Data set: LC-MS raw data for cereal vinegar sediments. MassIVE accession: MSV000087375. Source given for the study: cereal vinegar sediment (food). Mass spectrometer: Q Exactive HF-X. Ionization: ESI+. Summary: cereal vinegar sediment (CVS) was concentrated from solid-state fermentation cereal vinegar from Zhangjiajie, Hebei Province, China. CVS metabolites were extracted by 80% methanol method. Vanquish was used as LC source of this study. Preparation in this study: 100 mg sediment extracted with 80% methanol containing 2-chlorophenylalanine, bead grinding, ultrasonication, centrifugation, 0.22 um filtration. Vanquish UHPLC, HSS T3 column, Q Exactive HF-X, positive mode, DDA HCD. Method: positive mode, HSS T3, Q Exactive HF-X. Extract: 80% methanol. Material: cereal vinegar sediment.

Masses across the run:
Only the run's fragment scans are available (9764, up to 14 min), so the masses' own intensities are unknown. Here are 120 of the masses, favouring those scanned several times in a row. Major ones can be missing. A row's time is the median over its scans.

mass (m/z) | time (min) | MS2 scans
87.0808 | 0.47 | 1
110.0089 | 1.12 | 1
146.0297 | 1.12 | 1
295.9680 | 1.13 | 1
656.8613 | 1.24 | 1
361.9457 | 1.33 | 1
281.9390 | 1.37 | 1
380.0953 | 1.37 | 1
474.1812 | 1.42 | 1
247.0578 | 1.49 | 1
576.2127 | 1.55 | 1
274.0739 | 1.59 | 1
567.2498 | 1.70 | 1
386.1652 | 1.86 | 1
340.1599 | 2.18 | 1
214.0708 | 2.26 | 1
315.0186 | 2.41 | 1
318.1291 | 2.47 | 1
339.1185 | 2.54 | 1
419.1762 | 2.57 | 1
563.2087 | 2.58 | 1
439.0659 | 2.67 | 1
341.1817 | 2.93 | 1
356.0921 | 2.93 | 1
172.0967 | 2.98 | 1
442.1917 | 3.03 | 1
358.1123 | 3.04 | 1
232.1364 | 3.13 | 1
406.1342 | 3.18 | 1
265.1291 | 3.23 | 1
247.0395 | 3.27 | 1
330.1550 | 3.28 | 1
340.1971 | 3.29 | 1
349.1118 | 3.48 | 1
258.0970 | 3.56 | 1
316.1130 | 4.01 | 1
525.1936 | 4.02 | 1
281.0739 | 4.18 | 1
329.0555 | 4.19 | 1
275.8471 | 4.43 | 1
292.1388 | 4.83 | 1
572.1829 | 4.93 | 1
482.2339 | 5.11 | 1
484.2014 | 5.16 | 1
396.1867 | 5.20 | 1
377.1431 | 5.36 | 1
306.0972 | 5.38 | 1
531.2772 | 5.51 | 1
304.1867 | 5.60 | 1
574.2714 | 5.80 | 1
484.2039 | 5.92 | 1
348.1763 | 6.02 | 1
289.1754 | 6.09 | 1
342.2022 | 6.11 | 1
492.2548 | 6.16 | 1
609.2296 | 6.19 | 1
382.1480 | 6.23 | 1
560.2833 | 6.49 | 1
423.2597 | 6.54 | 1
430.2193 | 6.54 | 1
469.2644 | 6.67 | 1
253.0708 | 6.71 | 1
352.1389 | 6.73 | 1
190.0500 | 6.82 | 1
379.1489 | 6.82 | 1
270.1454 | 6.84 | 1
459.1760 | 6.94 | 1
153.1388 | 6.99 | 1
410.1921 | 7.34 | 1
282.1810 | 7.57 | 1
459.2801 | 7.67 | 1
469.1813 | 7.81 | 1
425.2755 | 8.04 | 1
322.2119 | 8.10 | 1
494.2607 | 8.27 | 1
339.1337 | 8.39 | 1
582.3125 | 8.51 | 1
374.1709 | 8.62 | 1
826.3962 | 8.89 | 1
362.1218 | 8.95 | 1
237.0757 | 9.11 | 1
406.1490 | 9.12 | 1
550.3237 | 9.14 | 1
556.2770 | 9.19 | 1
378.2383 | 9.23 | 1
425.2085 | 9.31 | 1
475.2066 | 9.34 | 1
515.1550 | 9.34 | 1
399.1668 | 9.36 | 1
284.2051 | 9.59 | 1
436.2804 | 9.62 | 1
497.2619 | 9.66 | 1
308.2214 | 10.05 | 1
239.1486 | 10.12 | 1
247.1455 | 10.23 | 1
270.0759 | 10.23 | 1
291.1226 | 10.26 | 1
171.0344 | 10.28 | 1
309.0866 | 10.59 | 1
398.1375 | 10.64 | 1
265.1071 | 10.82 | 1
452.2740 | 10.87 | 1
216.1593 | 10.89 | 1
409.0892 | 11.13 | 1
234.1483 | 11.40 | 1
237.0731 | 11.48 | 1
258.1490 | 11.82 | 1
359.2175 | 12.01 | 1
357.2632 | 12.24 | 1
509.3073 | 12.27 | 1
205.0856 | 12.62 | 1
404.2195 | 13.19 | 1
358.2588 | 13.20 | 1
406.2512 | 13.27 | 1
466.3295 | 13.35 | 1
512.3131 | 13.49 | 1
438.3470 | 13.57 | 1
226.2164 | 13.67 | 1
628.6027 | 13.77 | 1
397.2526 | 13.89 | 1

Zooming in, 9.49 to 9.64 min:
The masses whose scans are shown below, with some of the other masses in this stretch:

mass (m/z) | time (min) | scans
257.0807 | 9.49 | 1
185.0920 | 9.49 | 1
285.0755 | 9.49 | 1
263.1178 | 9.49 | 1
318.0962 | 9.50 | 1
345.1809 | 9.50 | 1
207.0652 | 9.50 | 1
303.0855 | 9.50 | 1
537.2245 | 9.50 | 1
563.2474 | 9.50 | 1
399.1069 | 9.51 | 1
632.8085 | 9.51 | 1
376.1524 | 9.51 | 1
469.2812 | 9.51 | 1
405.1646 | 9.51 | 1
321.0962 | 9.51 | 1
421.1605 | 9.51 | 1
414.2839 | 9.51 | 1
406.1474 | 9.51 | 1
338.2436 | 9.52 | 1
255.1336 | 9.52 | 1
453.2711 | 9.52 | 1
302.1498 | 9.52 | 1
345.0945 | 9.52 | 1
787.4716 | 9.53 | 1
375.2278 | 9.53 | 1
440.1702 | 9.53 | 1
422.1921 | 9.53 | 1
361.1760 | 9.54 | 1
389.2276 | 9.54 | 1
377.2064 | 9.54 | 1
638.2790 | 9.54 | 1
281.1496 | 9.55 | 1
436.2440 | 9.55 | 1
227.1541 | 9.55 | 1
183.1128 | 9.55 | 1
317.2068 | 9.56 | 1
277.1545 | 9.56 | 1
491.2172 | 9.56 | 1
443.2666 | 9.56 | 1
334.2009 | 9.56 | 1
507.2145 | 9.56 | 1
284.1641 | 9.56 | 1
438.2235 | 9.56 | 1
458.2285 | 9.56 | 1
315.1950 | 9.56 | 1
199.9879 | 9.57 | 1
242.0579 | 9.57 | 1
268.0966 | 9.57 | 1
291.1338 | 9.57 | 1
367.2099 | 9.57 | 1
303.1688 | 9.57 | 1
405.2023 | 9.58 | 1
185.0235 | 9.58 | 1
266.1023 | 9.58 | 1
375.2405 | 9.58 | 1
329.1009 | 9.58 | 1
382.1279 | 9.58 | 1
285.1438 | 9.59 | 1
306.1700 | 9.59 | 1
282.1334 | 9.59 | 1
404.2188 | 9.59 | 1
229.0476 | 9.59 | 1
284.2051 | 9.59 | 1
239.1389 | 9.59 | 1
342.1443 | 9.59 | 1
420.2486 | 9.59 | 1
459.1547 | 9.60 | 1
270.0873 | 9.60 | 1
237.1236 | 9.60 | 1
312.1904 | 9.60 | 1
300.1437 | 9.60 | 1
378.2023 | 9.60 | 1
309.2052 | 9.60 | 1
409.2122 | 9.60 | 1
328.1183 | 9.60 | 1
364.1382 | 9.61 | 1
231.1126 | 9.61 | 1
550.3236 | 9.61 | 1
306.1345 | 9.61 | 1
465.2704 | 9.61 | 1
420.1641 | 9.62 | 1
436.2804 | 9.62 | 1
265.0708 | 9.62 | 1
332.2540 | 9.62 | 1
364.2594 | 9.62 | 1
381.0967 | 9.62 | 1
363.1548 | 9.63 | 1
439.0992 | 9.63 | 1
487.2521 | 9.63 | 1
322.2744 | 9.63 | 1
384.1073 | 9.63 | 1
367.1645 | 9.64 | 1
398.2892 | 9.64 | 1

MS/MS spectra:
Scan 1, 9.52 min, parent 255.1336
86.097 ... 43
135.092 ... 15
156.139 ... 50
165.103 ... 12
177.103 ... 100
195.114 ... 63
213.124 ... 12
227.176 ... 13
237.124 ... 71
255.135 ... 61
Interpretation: Composition C12H19N2O4+; not identified further.
Peak assignments:
  86.097 C5H12N+
  135.092 C8H11N2+
  156.139 C9H18NO+
  165.103 C9H13N2O+
  177.103 C10H13N2O+
  195.114 C10H15N2O2+
  213.124 C10H17N2O3+
  237.124 C12H17N2O3+
  255.135 C12H19N2O4+ precursor

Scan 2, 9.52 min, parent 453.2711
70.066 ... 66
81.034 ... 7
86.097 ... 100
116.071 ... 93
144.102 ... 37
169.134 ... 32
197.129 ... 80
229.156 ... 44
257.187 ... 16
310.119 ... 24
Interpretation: Ion C22H37N4O6+, likely [M+H]+ of C22H36N4O6; structure open.
Peak assignments:
  70.066 C4H8N+
  81.034 C5H5O+
  86.097 C5H12N+
  116.071 C5H10NO2+
  144.102 C7H14NO2+
  169.134 C9H17N2O+
  197.129 C10H17N2O2+
  229.156 C11H21N2O3+
  257.187 C13H25N2O3+

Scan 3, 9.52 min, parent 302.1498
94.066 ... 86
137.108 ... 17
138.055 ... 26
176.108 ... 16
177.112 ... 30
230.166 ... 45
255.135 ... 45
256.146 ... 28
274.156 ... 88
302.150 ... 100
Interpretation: Ion C16H20N3O3+, likely [M+H]+ of C16H19N3O3; structure open.
Peak assignments:
  94.066 C6H8N+
  137.108 C8H13N2+
  138.055 C7H8NO2+
  176.108 C11H14NO+
  230.166 C14H20N3+
  256.146 C15H18N3O+
  274.156 C15H20N3O2+
  302.150 C16H20N3O3+ precursor

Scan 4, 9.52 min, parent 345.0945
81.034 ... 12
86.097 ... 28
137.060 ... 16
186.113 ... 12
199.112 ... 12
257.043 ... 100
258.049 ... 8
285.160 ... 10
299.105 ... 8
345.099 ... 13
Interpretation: By mass alone: 86.097 C5H12N+, 81.034 C5H5O+. Often a marker: 86.097 (leucine or isoleucine immonium); isomers are possible. No formula scored well. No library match.

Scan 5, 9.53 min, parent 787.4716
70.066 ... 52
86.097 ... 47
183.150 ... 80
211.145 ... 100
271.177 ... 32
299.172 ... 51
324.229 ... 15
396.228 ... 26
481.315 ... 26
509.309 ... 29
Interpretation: Ion C39H63N8O9+, likely [M+H]+ of C39H62N8O9; structure open.
Peak assignments:
  70.066 C4H8N+
  86.097 C5H12N+
  183.150 C10H19N2O+
  211.145 C11H19N2O2+
  271.177 C12H23N4O3+
  324.229 C17H30N3O3+
  509.309 C24H41N6O6+

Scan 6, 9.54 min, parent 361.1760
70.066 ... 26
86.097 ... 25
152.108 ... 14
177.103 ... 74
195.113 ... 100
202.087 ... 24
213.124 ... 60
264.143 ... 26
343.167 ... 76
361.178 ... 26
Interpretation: Ion C19H25N2O5+, likely [M+H]+ of C19H24N2O5; structure open. Likely class: Carboxylic acids and derivatives.
Peak assignments:
  70.066 C4H8N+
  86.097 C5H12N+
  152.108 C9H14NO+
  177.103 C10H13N2O+
  195.113 C10H15N2O2+
  202.087 C12H12NO2+
  213.124 C10H17N2O3+
  343.167 C19H23N2O4+
  361.178 C19H25N2O5+ precursor

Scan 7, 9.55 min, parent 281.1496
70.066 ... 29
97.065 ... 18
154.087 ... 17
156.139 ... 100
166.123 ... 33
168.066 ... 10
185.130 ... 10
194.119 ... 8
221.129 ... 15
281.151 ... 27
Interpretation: Best ion formula, uncertain: C14H21N2O4+.
Peak assignments:
  70.066 C4H8N+
  97.065 C6H9O+
  154.087 C8H12NO2+
  156.139 C9H18NO+
  166.123 C10H16NO+
  168.066 C8H10NO3+
  185.130 C9H17N2O2+
  194.119 C11H16NO2+
  221.129 C12H17N2O2+
  281.151 C14H21N2O4+ precursor

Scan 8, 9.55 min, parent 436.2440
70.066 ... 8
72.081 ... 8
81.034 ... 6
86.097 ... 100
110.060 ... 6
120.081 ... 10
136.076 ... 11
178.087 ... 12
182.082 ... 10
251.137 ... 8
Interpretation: Composition C22H34N3O6+; not identified further. Another ion of the same compound would help confirm this.
Peak assignments:
  70.066 C4H8N+
  72.081 C4H10N+
  81.034 C5H5O+
  86.097 C5H12N+
  110.060 C6H8NO+
  120.081 C8H10N+
  136.076 C8H10NO+
  178.087 C10H12NO2+
  182.082 C9H12NO3+

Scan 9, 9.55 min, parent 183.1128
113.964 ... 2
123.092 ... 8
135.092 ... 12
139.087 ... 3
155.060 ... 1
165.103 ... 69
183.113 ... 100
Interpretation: Composition C9H15N2O2+; not identified further.
Peak assignments:
  123.092 C7H11N2+
  135.092 C8H11N2+
  139.087 C7H11N2O+
  165.103 C9H13N2O+
  183.113 C9H15N2O2+ precursor

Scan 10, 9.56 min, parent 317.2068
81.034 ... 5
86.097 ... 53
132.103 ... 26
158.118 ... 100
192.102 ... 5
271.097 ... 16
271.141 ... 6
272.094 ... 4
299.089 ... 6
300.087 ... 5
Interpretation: Ion C15H29N2O5+, likely [M+H]+ of C15H28N2O5; structure open. Likely class: Carboxylic acids and derivatives.
Peak assignments:
  81.034 C5H5O+
  86.097 C5H12N+
  132.103 C6H14NO2+
  158.118 C8H16NO2+

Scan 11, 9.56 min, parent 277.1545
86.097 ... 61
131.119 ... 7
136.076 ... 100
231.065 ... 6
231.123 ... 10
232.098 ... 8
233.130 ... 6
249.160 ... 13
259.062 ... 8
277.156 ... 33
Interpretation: Composition C15H21N2O3+; not identified further. Likely class: Carboxylic acids and derivatives.
Peak assignments:
  86.097 C5H12N+
  131.119 C6H15N2O+
  136.076 C8H10NO+
  232.098 C13H14NO3+
  233.130 C13H17N2O2+
  249.160 C14H21N2O2+
  277.156 C15H21N2O3+ precursor

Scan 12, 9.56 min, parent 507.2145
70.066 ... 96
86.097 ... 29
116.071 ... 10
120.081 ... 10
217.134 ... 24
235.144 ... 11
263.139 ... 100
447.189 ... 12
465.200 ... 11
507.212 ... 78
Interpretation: By mass alone: 120.081 C8H10N+, 116.071 C5H10NO2+, 86.097 C5H12N+. Often a marker: 86.097 (leucine or isoleucine immonium); isomers are possible. No formula scored well. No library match.

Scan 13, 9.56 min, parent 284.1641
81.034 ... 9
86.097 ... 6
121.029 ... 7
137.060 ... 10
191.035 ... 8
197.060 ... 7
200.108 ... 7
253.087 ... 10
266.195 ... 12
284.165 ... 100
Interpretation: By mass alone: 86.097 C5H12N+, 81.034 C5H5O+. Often a marker: 86.097 (leucine or isoleucine immonium); isomers are possible. No formula scored well. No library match.

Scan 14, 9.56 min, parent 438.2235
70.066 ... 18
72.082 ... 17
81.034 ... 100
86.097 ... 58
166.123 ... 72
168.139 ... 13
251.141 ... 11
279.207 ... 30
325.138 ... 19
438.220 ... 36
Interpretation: By mass alone: 168.139 C10H18NO+, 166.123 C10H16NO+, 86.097 C5H12N+, 81.034 C5H5O+, 72.082 C4H10N+, 70.066 C4H8N+. Often a marker: 86.097 (leucine or isoleucine immonium), 70.066 (proline immonium); isomers are possible. Candidate ion formulas, none certain: C21H32N3O7+, score 0.20. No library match.

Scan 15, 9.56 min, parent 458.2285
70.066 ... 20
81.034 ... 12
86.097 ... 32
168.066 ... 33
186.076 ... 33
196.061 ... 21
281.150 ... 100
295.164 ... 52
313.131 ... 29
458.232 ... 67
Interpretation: By mass alone: 168.066 C8H10NO3+, 86.097 C5H12N+, 81.034 C5H5O+. Often a marker: 86.097 (leucine or isoleucine immonium); isomers are possible. No formula scored well. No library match.

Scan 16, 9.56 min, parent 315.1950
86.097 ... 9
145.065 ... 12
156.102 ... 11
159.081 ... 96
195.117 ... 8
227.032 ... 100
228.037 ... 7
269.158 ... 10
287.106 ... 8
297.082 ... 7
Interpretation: By mass alone: 86.097 C5H12N+. No formula scored well. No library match.

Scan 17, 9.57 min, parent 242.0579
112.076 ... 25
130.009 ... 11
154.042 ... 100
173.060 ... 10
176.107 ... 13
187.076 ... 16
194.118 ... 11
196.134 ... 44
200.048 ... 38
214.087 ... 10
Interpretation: Losses from the precursor: C2H2O to 200.048. By mass alone: 112.076 C6H10NO+. No formula scored well. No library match.

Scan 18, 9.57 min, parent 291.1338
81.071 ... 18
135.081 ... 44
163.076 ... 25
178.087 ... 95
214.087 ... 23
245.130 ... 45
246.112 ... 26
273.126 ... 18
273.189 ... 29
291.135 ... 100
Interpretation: Composition C15H19N2O4+; not identified further.
Peak assignments:
  81.071 C6H9+
  135.081 C9H11O+
  163.076 C10H11O2+
  178.087 C10H12NO2+
  214.087 C13H12NO2+
  245.130 C14H17N2O2+
  291.135 C15H19N2O4+ precursor

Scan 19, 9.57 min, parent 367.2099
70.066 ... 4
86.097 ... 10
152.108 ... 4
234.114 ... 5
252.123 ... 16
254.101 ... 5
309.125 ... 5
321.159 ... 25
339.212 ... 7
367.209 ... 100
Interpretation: By mass alone: 152.108 C9H14NO+. No formula scored well. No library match.

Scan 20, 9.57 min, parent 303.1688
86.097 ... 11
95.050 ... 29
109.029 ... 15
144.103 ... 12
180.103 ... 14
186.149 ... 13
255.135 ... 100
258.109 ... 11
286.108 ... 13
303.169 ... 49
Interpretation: Best ion formula, uncertain: C15H24N2NaO3+. Another ion of the same compound would help confirm this.

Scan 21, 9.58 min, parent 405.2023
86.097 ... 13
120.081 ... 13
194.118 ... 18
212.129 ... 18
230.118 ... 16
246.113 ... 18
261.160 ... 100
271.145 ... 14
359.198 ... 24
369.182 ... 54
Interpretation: Composition C21H29N2O6+; not identified further. Likely class: Carboxylic acids and derivatives.
Peak assignments:
  86.097 C5H12N+
  120.081 C8H10N+
  194.118 C11H16NO2+
  212.129 C11H18NO3+
  230.118 C14H16NO2+
  246.113 C14H16NO3+
  261.160 C15H21N2O2+
  271.145 C16H19N2O2+
  359.198 C20H27N2O4+
  369.182 C21H25N2O4+

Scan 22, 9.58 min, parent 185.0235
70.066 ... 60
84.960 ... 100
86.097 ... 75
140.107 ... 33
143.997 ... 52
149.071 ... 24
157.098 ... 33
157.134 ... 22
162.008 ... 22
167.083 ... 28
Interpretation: No formula scored well. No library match.

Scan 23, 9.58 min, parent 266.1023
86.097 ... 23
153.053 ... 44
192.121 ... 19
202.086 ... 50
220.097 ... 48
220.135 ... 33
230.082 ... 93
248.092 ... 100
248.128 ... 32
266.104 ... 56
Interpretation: Ion C13H16NO5+, likely [M+H]+ of C13H15NO5; structure open.
Peak assignments:
  86.097 C5H12N+
  202.086 C12H12NO2+
  220.097 C12H14NO3+
  230.082 C13H12NO3+
  248.092 C13H14NO4+
  266.104 C13H16NO5+ precursor

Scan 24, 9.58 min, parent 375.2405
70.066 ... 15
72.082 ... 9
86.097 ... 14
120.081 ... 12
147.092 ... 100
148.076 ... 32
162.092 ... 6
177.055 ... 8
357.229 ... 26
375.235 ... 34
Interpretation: By mass alone: 147.092 C9H11N2+, 120.081 C8H10N+, 86.097 C5H12N+, 72.082 C4H10N+, 70.066 C4H8N+. Often a marker: 70.066 (proline immonium); isomers are possible. No formula scored well. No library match.

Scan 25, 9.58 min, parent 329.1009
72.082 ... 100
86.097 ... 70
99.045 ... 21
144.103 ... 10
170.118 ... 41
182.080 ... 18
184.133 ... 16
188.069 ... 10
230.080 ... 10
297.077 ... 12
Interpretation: Losses from the precursor: CH4O to 297.077. By mass alone: 170.118 C9H16NO2+, 144.103 C7H14NO2+, 99.045 C5H7O2+, 86.097 C5H12N+, 72.082 C4H10N+. Often a marker: 86.097 (leucine or isoleucine immonium); isomers are possible. No formula scored well. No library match.

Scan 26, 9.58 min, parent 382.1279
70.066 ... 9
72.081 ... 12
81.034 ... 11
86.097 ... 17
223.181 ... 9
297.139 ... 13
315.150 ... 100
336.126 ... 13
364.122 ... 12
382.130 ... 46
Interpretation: Composition C21H20NO6+; not identified further. A better scan would help confirm this.

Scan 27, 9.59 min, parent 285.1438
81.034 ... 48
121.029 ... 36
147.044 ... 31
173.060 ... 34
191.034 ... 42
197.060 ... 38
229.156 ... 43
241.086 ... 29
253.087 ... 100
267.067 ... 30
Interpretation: Probably not a sample metabolite as such: calcium adduct ion, CaC13H27NOS+.

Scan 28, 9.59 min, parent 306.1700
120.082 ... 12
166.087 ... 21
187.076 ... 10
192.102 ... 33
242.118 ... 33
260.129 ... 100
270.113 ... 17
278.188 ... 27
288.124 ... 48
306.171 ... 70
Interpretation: Best ion formula, uncertain: C17H24NO4+.
Peak assignments:
  120.082 C8H10N+
  166.087 C9H12NO2+
  187.076 C12H11O2+
  192.102 C11H14NO2+
  242.118 C15H16NO2+
  260.129 C15H18NO3+
  306.171 C17H24NO4+ precursor

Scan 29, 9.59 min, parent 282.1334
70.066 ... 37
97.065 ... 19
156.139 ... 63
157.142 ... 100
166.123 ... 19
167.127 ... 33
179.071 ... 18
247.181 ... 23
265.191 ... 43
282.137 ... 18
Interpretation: Best ion formula, uncertain: C14H20NO5+.

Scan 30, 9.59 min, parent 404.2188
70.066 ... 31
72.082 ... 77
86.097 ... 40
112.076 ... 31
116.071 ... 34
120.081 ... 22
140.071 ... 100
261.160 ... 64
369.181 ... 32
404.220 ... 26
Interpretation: Ion C21H30N3O5+, likely [M+H]+ of C21H29N3O5; structure open.
Peak assignments:
  70.066 C4H8N+
  72.082 C4H10N+
  86.097 C5H12N+
  112.076 C6H10NO+
  116.071 C5H10NO2+
  120.081 C8H10N+
  140.071 C7H10NO2+
  261.160 C15H21N2O2+
  404.220 C21H30N3O5+ precursor

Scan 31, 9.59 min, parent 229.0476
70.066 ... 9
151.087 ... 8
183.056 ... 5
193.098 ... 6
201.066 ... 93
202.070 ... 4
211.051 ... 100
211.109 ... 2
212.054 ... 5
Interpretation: Best ion formula, uncertain: C11H10NaO4+. Another ion of the same compound would help confirm this.

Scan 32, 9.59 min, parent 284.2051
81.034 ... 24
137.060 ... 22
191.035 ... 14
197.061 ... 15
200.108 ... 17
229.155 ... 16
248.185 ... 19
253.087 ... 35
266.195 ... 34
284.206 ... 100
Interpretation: Losses from the precursor: 2 H2O to 248.185. By mass alone: 81.034 C5H5O+. No formula scored well. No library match.

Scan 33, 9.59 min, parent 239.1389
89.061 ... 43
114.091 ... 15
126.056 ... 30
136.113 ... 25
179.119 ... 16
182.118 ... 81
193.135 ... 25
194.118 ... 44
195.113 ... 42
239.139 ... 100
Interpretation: Composition C12H19N2O3+; not identified further.
Peak assignments:
  114.091 C6H12NO+
  126.056 C6H8NO2+
  136.113 C9H14N+
  179.119 C10H15N2O+
  182.118 C10H16NO2+
  193.135 C11H17N2O+
  194.118 C11H16NO2+
  195.113 C10H15N2O2+
  239.139 C12H19N2O3+ precursor

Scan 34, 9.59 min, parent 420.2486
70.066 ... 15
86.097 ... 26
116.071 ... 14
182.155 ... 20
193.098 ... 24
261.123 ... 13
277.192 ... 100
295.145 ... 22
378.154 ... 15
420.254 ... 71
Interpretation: By mass alone: 116.071 C5H10NO2+, 86.097 C5H12N+, 70.066 C4H8N+. Often a marker: 86.097 (leucine or isoleucine immonium), 70.066 (proline immonium); isomers are possible. No formula scored well. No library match.

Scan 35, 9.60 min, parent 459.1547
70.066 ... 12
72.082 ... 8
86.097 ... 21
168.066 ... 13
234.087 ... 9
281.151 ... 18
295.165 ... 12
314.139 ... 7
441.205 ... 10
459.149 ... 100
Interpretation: By mass alone: 168.066 C8H10NO3+, 86.097 C5H12N+, 72.082 C4H10N+, 70.066 C4H8N+. Often a marker: 86.097 (leucine or isoleucine immonium), 70.066 (proline immonium); isomers are possible. No formula scored well. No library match.

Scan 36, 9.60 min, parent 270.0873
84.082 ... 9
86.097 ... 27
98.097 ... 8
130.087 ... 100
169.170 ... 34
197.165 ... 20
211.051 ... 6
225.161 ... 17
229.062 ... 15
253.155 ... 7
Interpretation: By mass alone: 130.087 C6H12NO2+, 86.097 C5H12N+, 84.082 C5H10N+. Often a marker: 86.097 (leucine or isoleucine immonium); isomers are possible. No formula scored well. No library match.

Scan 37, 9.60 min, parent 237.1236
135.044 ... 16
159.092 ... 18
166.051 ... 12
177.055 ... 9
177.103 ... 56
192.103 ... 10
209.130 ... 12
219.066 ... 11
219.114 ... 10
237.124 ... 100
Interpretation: Composition C12H17N2O3+; not identified further.
Peak assignments:
  135.044 C8H7O2+
  159.092 C10H11N2+
  166.051 C8H8NO3+
  177.055 C10H9O3+
  177.103 C10H13N2O+
  192.103 C11H14NO2+
  209.130 C11H17N2O2+
  219.114 C12H15N2O2+
  237.124 C12H17N2O3+ precursor

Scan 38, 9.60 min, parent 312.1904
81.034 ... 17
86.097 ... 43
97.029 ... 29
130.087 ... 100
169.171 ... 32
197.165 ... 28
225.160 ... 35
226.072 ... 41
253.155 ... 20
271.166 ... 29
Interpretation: By mass alone: 169.171 C10H21N2+, 130.087 C6H12NO2+, 97.029 C5H5O2+, 86.097 C5H12N+, 81.034 C5H5O+. Often a marker: 86.097 (leucine or isoleucine immonium); isomers are possible. No formula scored well. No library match.

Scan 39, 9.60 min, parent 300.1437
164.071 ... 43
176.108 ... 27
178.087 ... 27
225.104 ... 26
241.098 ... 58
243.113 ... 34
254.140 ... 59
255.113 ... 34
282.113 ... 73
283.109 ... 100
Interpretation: Best ion formula, uncertain: C14H22NO6+. A better scan would help confirm this.

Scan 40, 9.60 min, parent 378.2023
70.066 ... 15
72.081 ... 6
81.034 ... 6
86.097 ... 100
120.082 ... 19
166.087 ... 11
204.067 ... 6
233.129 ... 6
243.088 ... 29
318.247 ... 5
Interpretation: Ion C19H28N3O5+, likely [M+H]+ of C19H27N3O5; structure open.
Peak assignments:
  70.066 C4H8N+
  72.081 C4H10N+
  81.034 C5H5O+
  86.097 C5H12N+
  120.082 C8H10N+
  166.087 C9H12NO2+
  204.067 C11H10NO3+
  233.129 C13H17N2O2+

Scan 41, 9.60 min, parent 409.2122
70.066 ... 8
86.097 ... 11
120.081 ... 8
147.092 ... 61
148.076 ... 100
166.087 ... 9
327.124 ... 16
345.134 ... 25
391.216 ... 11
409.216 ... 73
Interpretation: Candidate ion formulas, none certain: C24H29N2O4+, score 0.61. Top candidate: [M+H]+ of C24H28N2O4. Under C24H29N2O4+: fragments: 166.087 C9H12NO2+, 148.076 C9H10NO+, 147.092 C9H11N2+, 120.081 C8H10N+, 86.097 C5H12N+, 70.066 C4H8N+. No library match.

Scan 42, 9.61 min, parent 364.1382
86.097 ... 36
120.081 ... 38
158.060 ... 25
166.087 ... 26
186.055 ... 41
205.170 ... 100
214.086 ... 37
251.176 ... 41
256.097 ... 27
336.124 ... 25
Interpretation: Ion C18H22NO7+, likely [M+H]+ of C18H21NO7; structure open.
Peak assignments:
  86.097 C5H12N+
  120.081 C8H10N+
  158.060 C10H8NO+
  166.087 C9H12NO2+
  186.055 C11H8NO2+

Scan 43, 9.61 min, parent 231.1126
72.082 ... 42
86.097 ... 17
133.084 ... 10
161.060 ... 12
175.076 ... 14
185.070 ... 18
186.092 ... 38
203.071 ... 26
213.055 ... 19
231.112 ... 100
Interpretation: Losses from the precursor: CH3NO to 186.092. By mass alone: 86.097 C5H12N+, 72.082 C4H10N+. Often a marker: 86.097 (leucine or isoleucine immonium); isomers are possible. No formula scored well. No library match.

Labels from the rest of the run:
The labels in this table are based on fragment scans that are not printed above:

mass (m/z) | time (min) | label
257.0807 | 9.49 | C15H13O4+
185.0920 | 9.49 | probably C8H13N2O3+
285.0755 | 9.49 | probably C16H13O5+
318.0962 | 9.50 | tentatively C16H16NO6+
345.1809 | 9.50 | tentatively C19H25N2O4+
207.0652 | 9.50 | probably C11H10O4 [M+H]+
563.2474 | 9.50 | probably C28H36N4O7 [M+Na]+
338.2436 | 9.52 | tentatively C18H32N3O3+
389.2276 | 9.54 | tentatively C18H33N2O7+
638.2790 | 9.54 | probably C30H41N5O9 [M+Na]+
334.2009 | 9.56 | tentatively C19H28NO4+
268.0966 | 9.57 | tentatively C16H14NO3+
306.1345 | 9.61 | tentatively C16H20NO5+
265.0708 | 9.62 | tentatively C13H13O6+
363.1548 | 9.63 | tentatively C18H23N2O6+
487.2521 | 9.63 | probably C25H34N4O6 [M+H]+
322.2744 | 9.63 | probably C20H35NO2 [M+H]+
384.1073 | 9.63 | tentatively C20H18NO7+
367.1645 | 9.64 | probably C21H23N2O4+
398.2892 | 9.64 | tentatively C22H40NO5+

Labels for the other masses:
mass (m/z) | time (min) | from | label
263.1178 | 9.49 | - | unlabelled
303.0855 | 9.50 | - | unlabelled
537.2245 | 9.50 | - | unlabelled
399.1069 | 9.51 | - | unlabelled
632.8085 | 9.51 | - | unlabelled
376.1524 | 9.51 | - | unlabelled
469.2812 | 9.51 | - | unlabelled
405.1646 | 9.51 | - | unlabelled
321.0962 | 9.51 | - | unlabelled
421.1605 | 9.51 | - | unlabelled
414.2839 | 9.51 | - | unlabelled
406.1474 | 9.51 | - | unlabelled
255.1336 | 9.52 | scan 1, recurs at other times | C12H19N2O4+ (perhaps background, or a peak's tail)
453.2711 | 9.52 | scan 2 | probably C22H36N4O6 [M+H]+
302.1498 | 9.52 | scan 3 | probably C16H19N3O3 [M+H]+
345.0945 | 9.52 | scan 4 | unlabelled
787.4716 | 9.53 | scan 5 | probably C39H62N8O9 [M+H]+
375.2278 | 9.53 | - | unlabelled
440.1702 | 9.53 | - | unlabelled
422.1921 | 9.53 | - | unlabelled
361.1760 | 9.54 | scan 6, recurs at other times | probably C19H24N2O5 [M+H]+ (perhaps background, or a peak's tail)
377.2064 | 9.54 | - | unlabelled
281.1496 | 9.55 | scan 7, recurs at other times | tentatively C14H21N2O4+ (perhaps background, or a peak's tail)
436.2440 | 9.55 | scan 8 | probably C22H34N3O6+
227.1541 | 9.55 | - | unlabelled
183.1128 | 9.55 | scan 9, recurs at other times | C9H15N2O2+ (perhaps background, or a peak's tail)
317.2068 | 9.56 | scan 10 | probably C15H28N2O5 [M+H]+
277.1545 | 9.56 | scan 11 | C15H21N2O3+
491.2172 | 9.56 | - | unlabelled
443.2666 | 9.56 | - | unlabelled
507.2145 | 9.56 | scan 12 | unlabelled
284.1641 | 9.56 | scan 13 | unlabelled
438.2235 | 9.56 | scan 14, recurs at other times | unlabelled (perhaps background, or a peak's tail)
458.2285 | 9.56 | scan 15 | unlabelled
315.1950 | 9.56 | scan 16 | unlabelled
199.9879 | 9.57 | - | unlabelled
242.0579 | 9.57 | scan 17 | unlabelled
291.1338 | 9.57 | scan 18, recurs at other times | C15H19N2O4+ (perhaps background, or a peak's tail)
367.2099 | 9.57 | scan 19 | unlabelled
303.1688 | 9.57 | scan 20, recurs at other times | tentatively C15H24N2NaO3+ (perhaps background, or a peak's tail)
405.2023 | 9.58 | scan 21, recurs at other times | C21H29N2O6+ (perhaps background, or a peak's tail)
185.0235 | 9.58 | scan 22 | unlabelled
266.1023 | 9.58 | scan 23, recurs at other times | probably C13H15NO5 [M+H]+ (perhaps background, or a peak's tail)
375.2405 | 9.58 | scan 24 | unlabelled
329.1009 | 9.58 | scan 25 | unlabelled
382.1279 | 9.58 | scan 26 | probably C21H20NO6+
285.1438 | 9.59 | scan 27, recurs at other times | probably a calcium adduct ion (perhaps background, or a peak's tail)
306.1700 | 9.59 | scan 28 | tentatively C17H24NO4+
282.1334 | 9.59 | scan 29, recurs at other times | tentatively C14H20NO5+ (perhaps background, or a peak's tail)
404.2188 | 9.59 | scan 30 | probably C21H29N3O5 [M+H]+
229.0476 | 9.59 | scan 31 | tentatively C11H10NaO4+
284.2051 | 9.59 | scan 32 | unlabelled
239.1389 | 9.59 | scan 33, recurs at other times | C12H19N2O3+ (perhaps background, or a peak's tail)
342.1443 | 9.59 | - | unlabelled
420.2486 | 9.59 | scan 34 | unlabelled
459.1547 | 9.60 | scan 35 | unlabelled
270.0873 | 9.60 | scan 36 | unlabelled
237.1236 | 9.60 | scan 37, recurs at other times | C12H17N2O3+ (perhaps background, or a peak's tail)
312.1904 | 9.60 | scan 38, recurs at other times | unlabelled (perhaps background, or a peak's tail)
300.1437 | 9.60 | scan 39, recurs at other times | tentatively C14H22NO6+ (perhaps background, or a peak's tail)
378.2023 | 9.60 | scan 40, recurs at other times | probably C19H27N3O5 [M+H]+ (perhaps background, or a peak's tail)
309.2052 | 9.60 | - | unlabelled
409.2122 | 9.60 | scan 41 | unlabelled
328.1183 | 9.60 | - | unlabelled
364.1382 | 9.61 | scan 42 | probably C18H21NO7 [M+H]+
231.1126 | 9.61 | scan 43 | unlabelled
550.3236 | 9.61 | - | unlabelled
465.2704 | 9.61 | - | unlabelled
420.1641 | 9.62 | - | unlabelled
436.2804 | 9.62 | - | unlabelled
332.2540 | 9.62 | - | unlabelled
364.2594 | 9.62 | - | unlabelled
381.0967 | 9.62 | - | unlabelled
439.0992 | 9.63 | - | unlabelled